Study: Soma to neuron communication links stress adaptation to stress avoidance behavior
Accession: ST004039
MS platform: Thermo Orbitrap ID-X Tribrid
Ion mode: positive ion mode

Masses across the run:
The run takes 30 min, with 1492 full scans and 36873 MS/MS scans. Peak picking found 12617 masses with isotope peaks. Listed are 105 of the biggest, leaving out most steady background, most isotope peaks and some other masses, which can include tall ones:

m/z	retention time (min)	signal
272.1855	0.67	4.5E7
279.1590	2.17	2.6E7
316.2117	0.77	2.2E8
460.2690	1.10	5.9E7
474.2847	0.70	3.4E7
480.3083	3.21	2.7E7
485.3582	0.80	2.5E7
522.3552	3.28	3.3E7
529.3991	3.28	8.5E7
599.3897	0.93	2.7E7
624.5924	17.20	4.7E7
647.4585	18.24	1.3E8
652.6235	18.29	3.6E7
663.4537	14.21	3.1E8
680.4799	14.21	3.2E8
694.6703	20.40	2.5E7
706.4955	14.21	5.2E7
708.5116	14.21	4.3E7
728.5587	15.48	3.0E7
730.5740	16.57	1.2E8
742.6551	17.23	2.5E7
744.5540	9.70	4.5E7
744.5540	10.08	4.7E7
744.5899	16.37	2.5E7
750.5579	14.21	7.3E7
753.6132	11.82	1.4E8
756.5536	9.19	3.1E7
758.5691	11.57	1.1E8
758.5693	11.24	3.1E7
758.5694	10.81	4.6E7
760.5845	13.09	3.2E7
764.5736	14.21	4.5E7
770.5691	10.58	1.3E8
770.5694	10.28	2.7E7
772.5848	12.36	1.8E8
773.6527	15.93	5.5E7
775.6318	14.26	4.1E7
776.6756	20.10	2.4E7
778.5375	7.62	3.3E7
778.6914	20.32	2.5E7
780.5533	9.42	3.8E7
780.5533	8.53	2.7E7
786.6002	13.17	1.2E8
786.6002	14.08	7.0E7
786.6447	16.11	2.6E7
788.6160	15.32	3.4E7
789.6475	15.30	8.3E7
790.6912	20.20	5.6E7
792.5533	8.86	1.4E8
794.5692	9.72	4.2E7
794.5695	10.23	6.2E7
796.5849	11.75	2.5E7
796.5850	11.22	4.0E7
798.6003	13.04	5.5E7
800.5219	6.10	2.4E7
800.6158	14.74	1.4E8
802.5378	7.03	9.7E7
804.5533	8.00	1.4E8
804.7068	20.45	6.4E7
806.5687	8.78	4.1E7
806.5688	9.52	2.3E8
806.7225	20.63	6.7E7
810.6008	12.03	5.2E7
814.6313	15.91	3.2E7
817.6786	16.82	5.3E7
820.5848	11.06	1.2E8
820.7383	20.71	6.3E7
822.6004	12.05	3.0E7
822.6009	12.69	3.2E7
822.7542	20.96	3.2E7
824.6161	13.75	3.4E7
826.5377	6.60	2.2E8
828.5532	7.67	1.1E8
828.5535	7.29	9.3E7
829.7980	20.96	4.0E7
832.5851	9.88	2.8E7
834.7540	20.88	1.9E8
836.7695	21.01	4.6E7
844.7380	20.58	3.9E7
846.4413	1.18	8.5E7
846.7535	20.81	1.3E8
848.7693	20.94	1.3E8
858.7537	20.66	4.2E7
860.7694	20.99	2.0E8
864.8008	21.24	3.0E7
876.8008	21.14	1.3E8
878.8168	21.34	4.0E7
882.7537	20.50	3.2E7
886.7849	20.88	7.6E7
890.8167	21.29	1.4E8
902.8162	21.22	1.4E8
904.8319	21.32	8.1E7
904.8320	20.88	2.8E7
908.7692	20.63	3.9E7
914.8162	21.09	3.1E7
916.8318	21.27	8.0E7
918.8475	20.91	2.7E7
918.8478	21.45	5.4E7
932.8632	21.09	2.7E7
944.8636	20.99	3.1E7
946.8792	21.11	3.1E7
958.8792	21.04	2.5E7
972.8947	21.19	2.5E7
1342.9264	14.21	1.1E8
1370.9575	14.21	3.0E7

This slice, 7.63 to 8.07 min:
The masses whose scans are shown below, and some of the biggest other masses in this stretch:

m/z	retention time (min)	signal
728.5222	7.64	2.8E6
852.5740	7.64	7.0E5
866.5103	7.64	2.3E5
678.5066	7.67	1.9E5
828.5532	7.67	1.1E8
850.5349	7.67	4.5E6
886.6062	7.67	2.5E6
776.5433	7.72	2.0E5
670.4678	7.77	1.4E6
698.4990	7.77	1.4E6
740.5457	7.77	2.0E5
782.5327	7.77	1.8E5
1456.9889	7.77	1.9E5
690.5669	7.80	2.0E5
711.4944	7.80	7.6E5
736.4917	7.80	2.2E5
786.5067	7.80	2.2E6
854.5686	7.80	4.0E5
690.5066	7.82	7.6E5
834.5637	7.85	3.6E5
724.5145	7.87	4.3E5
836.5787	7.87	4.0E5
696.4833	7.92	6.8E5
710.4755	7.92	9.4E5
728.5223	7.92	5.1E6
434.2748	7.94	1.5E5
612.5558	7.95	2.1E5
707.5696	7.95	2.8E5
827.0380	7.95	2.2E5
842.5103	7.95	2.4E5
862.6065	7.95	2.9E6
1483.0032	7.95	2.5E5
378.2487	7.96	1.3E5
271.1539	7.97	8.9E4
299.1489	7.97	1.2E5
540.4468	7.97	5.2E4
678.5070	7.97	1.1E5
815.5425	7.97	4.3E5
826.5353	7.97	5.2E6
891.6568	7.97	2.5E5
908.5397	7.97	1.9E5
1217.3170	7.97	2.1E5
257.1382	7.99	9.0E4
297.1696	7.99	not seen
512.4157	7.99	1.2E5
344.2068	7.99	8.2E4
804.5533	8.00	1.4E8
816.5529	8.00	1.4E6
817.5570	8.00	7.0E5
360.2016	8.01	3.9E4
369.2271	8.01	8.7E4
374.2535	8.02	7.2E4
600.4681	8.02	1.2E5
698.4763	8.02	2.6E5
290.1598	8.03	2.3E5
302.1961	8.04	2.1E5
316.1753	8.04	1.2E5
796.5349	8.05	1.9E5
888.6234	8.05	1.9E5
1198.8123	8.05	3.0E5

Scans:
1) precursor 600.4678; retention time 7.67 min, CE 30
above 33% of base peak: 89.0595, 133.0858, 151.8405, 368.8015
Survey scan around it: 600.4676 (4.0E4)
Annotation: Polidocanol, CCCCCCCCCCCCOCCOCCOCCOCCOCCOCCOCCOCCOCCO or a close isomer (C30H62O10, [M+NH4]+). Class: Organooxygen compounds.
Chance of each structure for C30H62O10 [M+NH4]+: Polidocanol, CCCCCCCCCCCCOCCOCCOCCOCCOCCOCCOCCOCCOCCO (0.49) | CCCCCCOCCOCCOCCOCCOCCOCCOCCOCCOCCOCCCCCC (0.11) | CCCCCCCOCCOCCOCCOCCOCCOCCOCCOCCOCCOCCCCC (0.09) | none of these (0.31)
Assigned peaks: 89.0595: C4H9O2+ | 133.0858: C6H13O3+

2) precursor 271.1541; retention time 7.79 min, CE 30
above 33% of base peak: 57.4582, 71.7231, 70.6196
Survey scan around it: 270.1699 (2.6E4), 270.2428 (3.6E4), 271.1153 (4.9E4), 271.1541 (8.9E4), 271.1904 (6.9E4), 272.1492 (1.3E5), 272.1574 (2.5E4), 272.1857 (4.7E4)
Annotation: Best ion formula, uncertain: C14H23O5+. Another ion of the same compound would help confirm this. Much of the strong signal is not assigned to this ion. The spectrum may be mixed.

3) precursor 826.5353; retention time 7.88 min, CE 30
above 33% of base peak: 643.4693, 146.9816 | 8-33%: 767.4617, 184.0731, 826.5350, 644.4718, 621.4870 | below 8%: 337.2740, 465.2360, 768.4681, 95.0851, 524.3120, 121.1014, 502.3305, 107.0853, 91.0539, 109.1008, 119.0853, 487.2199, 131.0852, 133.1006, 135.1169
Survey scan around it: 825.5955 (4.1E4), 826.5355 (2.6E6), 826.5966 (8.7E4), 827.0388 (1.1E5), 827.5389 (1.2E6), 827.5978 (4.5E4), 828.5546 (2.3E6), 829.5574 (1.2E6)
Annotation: Ion C46H78NNaO8P+, likely [M+Na]+ of C46H78NO8P; structure open. Class: Glycerophospholipids.
Assigned peaks: 146.9816: C2H5NaO4P+ | 337.2740: C21H37O3+ | 465.2360: C23H39NaO6P+ | 621.4870: C41H65O4+ | 767.4617: C43H69NaO8P+ (loss of C3H9N) | 826.5350: precursor

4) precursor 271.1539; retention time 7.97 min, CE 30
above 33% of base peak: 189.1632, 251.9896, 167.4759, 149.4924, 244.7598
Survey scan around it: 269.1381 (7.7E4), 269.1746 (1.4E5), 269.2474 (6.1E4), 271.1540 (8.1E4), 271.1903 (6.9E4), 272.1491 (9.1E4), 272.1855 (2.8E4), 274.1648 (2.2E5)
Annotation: Best ion formula, uncertain: C14H23O5+. Another ion of the same compound would help confirm this. Much of the strong signal is not assigned to this ion.

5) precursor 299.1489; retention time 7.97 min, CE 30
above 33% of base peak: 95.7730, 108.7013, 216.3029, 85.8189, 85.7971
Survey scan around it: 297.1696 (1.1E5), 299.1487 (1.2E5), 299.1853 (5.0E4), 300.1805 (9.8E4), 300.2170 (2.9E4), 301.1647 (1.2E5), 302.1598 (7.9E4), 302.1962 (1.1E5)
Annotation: Best ion formula, uncertain: C15H23O6+. Another ion of the same compound would help confirm this. Much of the strong signal is not assigned to this ion.

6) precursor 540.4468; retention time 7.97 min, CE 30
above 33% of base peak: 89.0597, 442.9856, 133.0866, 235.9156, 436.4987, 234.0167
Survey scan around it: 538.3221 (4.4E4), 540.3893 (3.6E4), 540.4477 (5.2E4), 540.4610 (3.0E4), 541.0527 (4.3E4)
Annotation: Best ion formula, uncertain: C28H62NO8+. The spectrum may be mixed.

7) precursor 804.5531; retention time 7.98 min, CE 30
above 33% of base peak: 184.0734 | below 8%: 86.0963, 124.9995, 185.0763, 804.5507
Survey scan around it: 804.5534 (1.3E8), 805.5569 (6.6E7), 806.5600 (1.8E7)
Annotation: Comes out with scan 3, and the two masses fit one molecule, C46H78NO8P, as [M+Na]+ there and [M+H]+ here. [M+H]+ of PC 38:7, C46H78NO8P.
Assigned peaks: 184.0734: C5H15NO4P+ | 804.5507: precursor

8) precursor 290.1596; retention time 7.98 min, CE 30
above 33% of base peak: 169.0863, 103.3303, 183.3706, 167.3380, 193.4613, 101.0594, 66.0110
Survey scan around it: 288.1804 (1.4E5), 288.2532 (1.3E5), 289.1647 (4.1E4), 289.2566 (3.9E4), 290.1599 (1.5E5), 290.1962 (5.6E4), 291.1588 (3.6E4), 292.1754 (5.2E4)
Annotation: Best ion formula, uncertain: C13H24NO6+. This scan alone may not settle the call. Much of the strong signal is not assigned to this ion.

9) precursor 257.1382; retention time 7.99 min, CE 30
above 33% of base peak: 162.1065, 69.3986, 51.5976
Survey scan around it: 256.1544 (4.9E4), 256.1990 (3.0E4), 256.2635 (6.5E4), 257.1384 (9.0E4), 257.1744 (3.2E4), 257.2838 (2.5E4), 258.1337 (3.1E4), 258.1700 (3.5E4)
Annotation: Ion formula C13H21O5+; adduct and structure open. Another ion of the same compound would help confirm this. Much of the strong signal is not assigned to this ion.

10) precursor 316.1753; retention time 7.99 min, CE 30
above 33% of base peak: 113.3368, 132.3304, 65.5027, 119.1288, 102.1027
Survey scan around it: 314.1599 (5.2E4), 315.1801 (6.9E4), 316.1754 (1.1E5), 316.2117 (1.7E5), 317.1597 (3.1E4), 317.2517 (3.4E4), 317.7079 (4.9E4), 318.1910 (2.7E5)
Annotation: Best ion formula, uncertain: C15H26NO6+. This scan alone may not settle the call. Much of the strong signal is not assigned to this ion. The spectrum may be mixed.

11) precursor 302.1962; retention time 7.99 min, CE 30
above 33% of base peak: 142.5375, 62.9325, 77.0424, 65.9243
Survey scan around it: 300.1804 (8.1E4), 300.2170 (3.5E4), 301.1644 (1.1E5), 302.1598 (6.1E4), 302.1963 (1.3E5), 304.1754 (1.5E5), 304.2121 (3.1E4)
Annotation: Best ion formula, uncertain: C15H28NO5+. Much of the strong signal is not assigned to this ion.

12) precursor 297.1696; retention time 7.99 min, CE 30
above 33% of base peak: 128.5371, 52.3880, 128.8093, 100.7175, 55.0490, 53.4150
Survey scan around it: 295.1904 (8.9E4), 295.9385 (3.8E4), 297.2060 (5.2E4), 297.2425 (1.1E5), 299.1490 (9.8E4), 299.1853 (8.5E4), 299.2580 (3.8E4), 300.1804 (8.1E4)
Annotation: Best ion formula, uncertain: C16H25O5+. Another ion of the same compound would help confirm this. Much of the strong signal is not assigned to this ion.

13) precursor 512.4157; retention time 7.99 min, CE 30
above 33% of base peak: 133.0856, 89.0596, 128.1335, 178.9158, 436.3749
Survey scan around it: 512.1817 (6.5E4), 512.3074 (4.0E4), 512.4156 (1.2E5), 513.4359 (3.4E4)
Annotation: [M+NH4]+ of C26H54O8; a weak lead is Dodecylheptaglycol, CCCCCCCCCCCCOCCOCCOCCOCCOCCOCCOCCO or something close to it. Class: Organooxygen compounds.
Chance of each structure for C26H54O8 [M+NH4]+: Dodecylheptaglycol, CCCCCCCCCCCCOCCOCCOCCOCCOCCOCCOCCO (0.40) | CCCCCCOCCOCCOCCOCCOCCOCCOCCOCCCCCC (0.09) | CCCCCCCOCCOCCOCCOCCOCCOCCOCCOCCCCC (0.08) | none of these (0.43)
Assigned peaks: 89.0596: C4H9O2+ | 133.0856: C6H13O3+

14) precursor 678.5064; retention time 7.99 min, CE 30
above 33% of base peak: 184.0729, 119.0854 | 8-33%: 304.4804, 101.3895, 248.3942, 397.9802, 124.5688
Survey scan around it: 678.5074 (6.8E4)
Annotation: Probably PC 28:0, C36H72NO8P, as [M+H]+.
Assigned peaks: 119.0854: C9H11+ | 184.0729: C5H15NO4P+

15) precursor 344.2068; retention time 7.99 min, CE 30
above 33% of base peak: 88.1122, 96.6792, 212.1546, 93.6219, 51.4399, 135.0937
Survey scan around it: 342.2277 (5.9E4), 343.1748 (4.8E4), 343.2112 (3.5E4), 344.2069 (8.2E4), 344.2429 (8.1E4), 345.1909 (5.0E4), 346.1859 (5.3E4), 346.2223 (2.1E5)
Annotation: Best ion formula, uncertain: C17H30NO6+. Another ion of the same compound would help confirm this. Much of the strong signal is not assigned to this ion.

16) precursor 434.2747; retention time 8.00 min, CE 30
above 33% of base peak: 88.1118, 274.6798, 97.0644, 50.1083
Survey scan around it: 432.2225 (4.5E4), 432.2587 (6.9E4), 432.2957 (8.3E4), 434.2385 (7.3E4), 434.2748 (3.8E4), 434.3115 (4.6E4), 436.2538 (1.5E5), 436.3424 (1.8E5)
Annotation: Best ion formula, uncertain: C21H40NO8+. This scan alone may not settle the call. The spectrum may be mixed.
Assigned peaks: 88.1118: C5H14N+ | 97.0644: C6H9O+

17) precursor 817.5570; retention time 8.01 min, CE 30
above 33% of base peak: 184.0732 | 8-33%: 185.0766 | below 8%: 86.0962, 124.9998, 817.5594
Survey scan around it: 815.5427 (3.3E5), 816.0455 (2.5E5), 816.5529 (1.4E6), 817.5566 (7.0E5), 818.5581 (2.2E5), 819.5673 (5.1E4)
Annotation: Best ion formula, uncertain: C47H79NO8P+.

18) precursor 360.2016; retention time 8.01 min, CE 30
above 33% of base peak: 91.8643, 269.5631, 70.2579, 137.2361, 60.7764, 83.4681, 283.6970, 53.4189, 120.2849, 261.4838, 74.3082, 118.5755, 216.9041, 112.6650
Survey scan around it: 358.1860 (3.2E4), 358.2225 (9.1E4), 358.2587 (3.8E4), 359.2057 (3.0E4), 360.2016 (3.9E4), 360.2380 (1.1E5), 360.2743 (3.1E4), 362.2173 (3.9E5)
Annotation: Best ion formula, uncertain: C17H30NO7+. Another ion of the same compound would help confirm this. Much of the strong signal is not assigned to this ion. The spectrum may be mixed.

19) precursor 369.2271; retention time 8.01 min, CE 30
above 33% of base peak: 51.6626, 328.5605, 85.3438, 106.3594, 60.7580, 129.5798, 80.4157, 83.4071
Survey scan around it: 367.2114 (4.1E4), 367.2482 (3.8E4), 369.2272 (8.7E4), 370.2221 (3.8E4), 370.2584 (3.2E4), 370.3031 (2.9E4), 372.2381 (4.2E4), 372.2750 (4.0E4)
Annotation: Best ion formula, uncertain: C20H33O6+. Another ion of the same compound would help confirm this. Much of the strong signal is not assigned to this ion.

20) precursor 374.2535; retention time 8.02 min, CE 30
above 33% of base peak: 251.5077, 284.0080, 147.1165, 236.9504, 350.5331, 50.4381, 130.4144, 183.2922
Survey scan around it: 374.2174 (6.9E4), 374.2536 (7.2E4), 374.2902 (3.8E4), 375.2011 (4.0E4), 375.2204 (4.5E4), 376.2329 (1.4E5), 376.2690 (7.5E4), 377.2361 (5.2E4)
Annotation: Best ion formula, uncertain: C19H36NO6+. This scan alone may not settle the call. Much of the strong signal is not assigned to this ion. The spectrum may be mixed.

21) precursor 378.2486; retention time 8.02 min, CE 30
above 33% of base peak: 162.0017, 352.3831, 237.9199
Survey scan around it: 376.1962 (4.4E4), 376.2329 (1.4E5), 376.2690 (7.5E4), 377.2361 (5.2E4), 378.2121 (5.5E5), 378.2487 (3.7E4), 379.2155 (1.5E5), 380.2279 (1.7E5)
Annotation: Best ion formula, uncertain: C18H36NO7+. This scan alone may not settle the call. Much of the strong signal is not assigned to this ion. The spectrum may be mixed.

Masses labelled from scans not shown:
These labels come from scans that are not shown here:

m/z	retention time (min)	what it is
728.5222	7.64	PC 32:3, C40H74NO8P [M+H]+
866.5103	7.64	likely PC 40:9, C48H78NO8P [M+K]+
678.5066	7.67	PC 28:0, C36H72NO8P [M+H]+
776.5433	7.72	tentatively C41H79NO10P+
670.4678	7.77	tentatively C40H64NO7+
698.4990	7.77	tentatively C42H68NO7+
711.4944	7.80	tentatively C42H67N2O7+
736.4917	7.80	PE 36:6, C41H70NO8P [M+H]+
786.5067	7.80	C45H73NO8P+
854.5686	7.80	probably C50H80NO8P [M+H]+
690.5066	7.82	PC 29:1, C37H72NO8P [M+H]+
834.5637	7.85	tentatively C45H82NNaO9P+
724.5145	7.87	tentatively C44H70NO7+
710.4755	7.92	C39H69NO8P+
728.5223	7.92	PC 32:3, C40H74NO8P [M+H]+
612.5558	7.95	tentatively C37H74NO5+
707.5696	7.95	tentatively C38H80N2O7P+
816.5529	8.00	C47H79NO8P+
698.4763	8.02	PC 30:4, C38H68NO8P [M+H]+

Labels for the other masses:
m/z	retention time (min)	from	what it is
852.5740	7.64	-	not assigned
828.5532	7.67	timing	probably [M+H]+ of the molecule that gives 866.5103 (likely PC 40:9)
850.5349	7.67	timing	probably [M+Na]+ of the molecule that gives 866.5103 (likely PC 40:9)
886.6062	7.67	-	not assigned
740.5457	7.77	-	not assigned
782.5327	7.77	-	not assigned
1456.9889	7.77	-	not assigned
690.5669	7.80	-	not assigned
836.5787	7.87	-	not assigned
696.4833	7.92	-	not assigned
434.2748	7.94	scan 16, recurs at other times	tentatively C21H40NO8+ (the spectrum may be mixed) (perhaps background, or a peak's tail)
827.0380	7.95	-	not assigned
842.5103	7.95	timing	probably [M+K]+ of the molecule that gives 804.5533 (PC 38:7)
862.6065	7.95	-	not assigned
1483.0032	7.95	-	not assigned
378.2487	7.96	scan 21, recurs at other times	tentatively C18H36NO7+ (the spectrum may be mixed) (perhaps background, or a peak's tail)
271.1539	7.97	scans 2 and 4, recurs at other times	tentatively C14H23O5+ (the spectrum may be mixed) (perhaps background, or a peak's tail)
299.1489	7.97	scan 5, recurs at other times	tentatively C15H23O6+ (the spectrum may be mixed) (perhaps background, or a peak's tail)
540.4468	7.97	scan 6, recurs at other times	tentatively C28H62NO8+ (the spectrum may be mixed) (perhaps background, or a peak's tail)
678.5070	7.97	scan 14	likely PC 28:0, C36H72NO8P [M+H]+
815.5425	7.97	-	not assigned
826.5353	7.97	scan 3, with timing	probably [M+Na]+ of the molecule that gives 804.5533 (PC 38:7)
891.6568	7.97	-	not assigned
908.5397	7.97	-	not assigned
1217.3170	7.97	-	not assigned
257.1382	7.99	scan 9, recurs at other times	probably C13H21O5+ (the spectrum may be mixed) (perhaps background, or a peak's tail)
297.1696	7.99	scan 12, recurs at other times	tentatively C16H25O5+ (the spectrum may be mixed) (not in the survey scan, so doubtful) (perhaps background, or a peak's tail)
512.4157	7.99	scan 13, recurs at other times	tentatively Dodecylheptaglycol or an isomer, C26H54O8 [M+NH4]+, usually a lab contaminant (perhaps background, or a peak's tail)
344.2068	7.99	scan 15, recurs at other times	tentatively C17H30NO6+ (the spectrum may be mixed) (perhaps background, or a peak's tail)
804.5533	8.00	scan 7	PC 38:7, C46H78NO8P [M+H]+
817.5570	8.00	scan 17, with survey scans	probably an isotope peak of 816.5529
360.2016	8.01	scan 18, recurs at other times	tentatively C17H30NO7+ (the spectrum may be mixed) (perhaps background, or a peak's tail)
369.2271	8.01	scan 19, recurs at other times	tentatively C20H33O6+ (the spectrum may be mixed) (perhaps background, or a peak's tail)
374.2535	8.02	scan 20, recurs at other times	tentatively C19H36NO6+ (the spectrum may be mixed) (perhaps background, or a peak's tail)
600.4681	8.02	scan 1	Polidocanol or an isomer, C30H62O10 [M+NH4]+, usually a lab contaminant
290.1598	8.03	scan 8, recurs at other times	tentatively C13H24NO6+ (the spectrum may be mixed) (perhaps background, or a peak's tail)
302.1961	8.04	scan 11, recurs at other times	tentatively C15H28NO5+ (the spectrum may be mixed) (perhaps background, or a peak's tail)
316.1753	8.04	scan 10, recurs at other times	tentatively C15H26NO6+ (the spectrum may be mixed) (perhaps background, or a peak's tail)
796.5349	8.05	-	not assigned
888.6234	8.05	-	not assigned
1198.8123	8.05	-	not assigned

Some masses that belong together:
- At 7.64 min, 3 masses probably come from one molecule, likely PC 40:9 (C48H78NO8P): 866.5103 [M+K]+, 828.5532 [M+H]+ and 850.5349 [M+Na]+.
- At 8.00 min, 3 masses probably come from one molecule, PC 38:7 (C46H78NO8P): 804.5533 [M+H]+, 826.5353 [M+Na]+ and 842.5103 [M+K]+.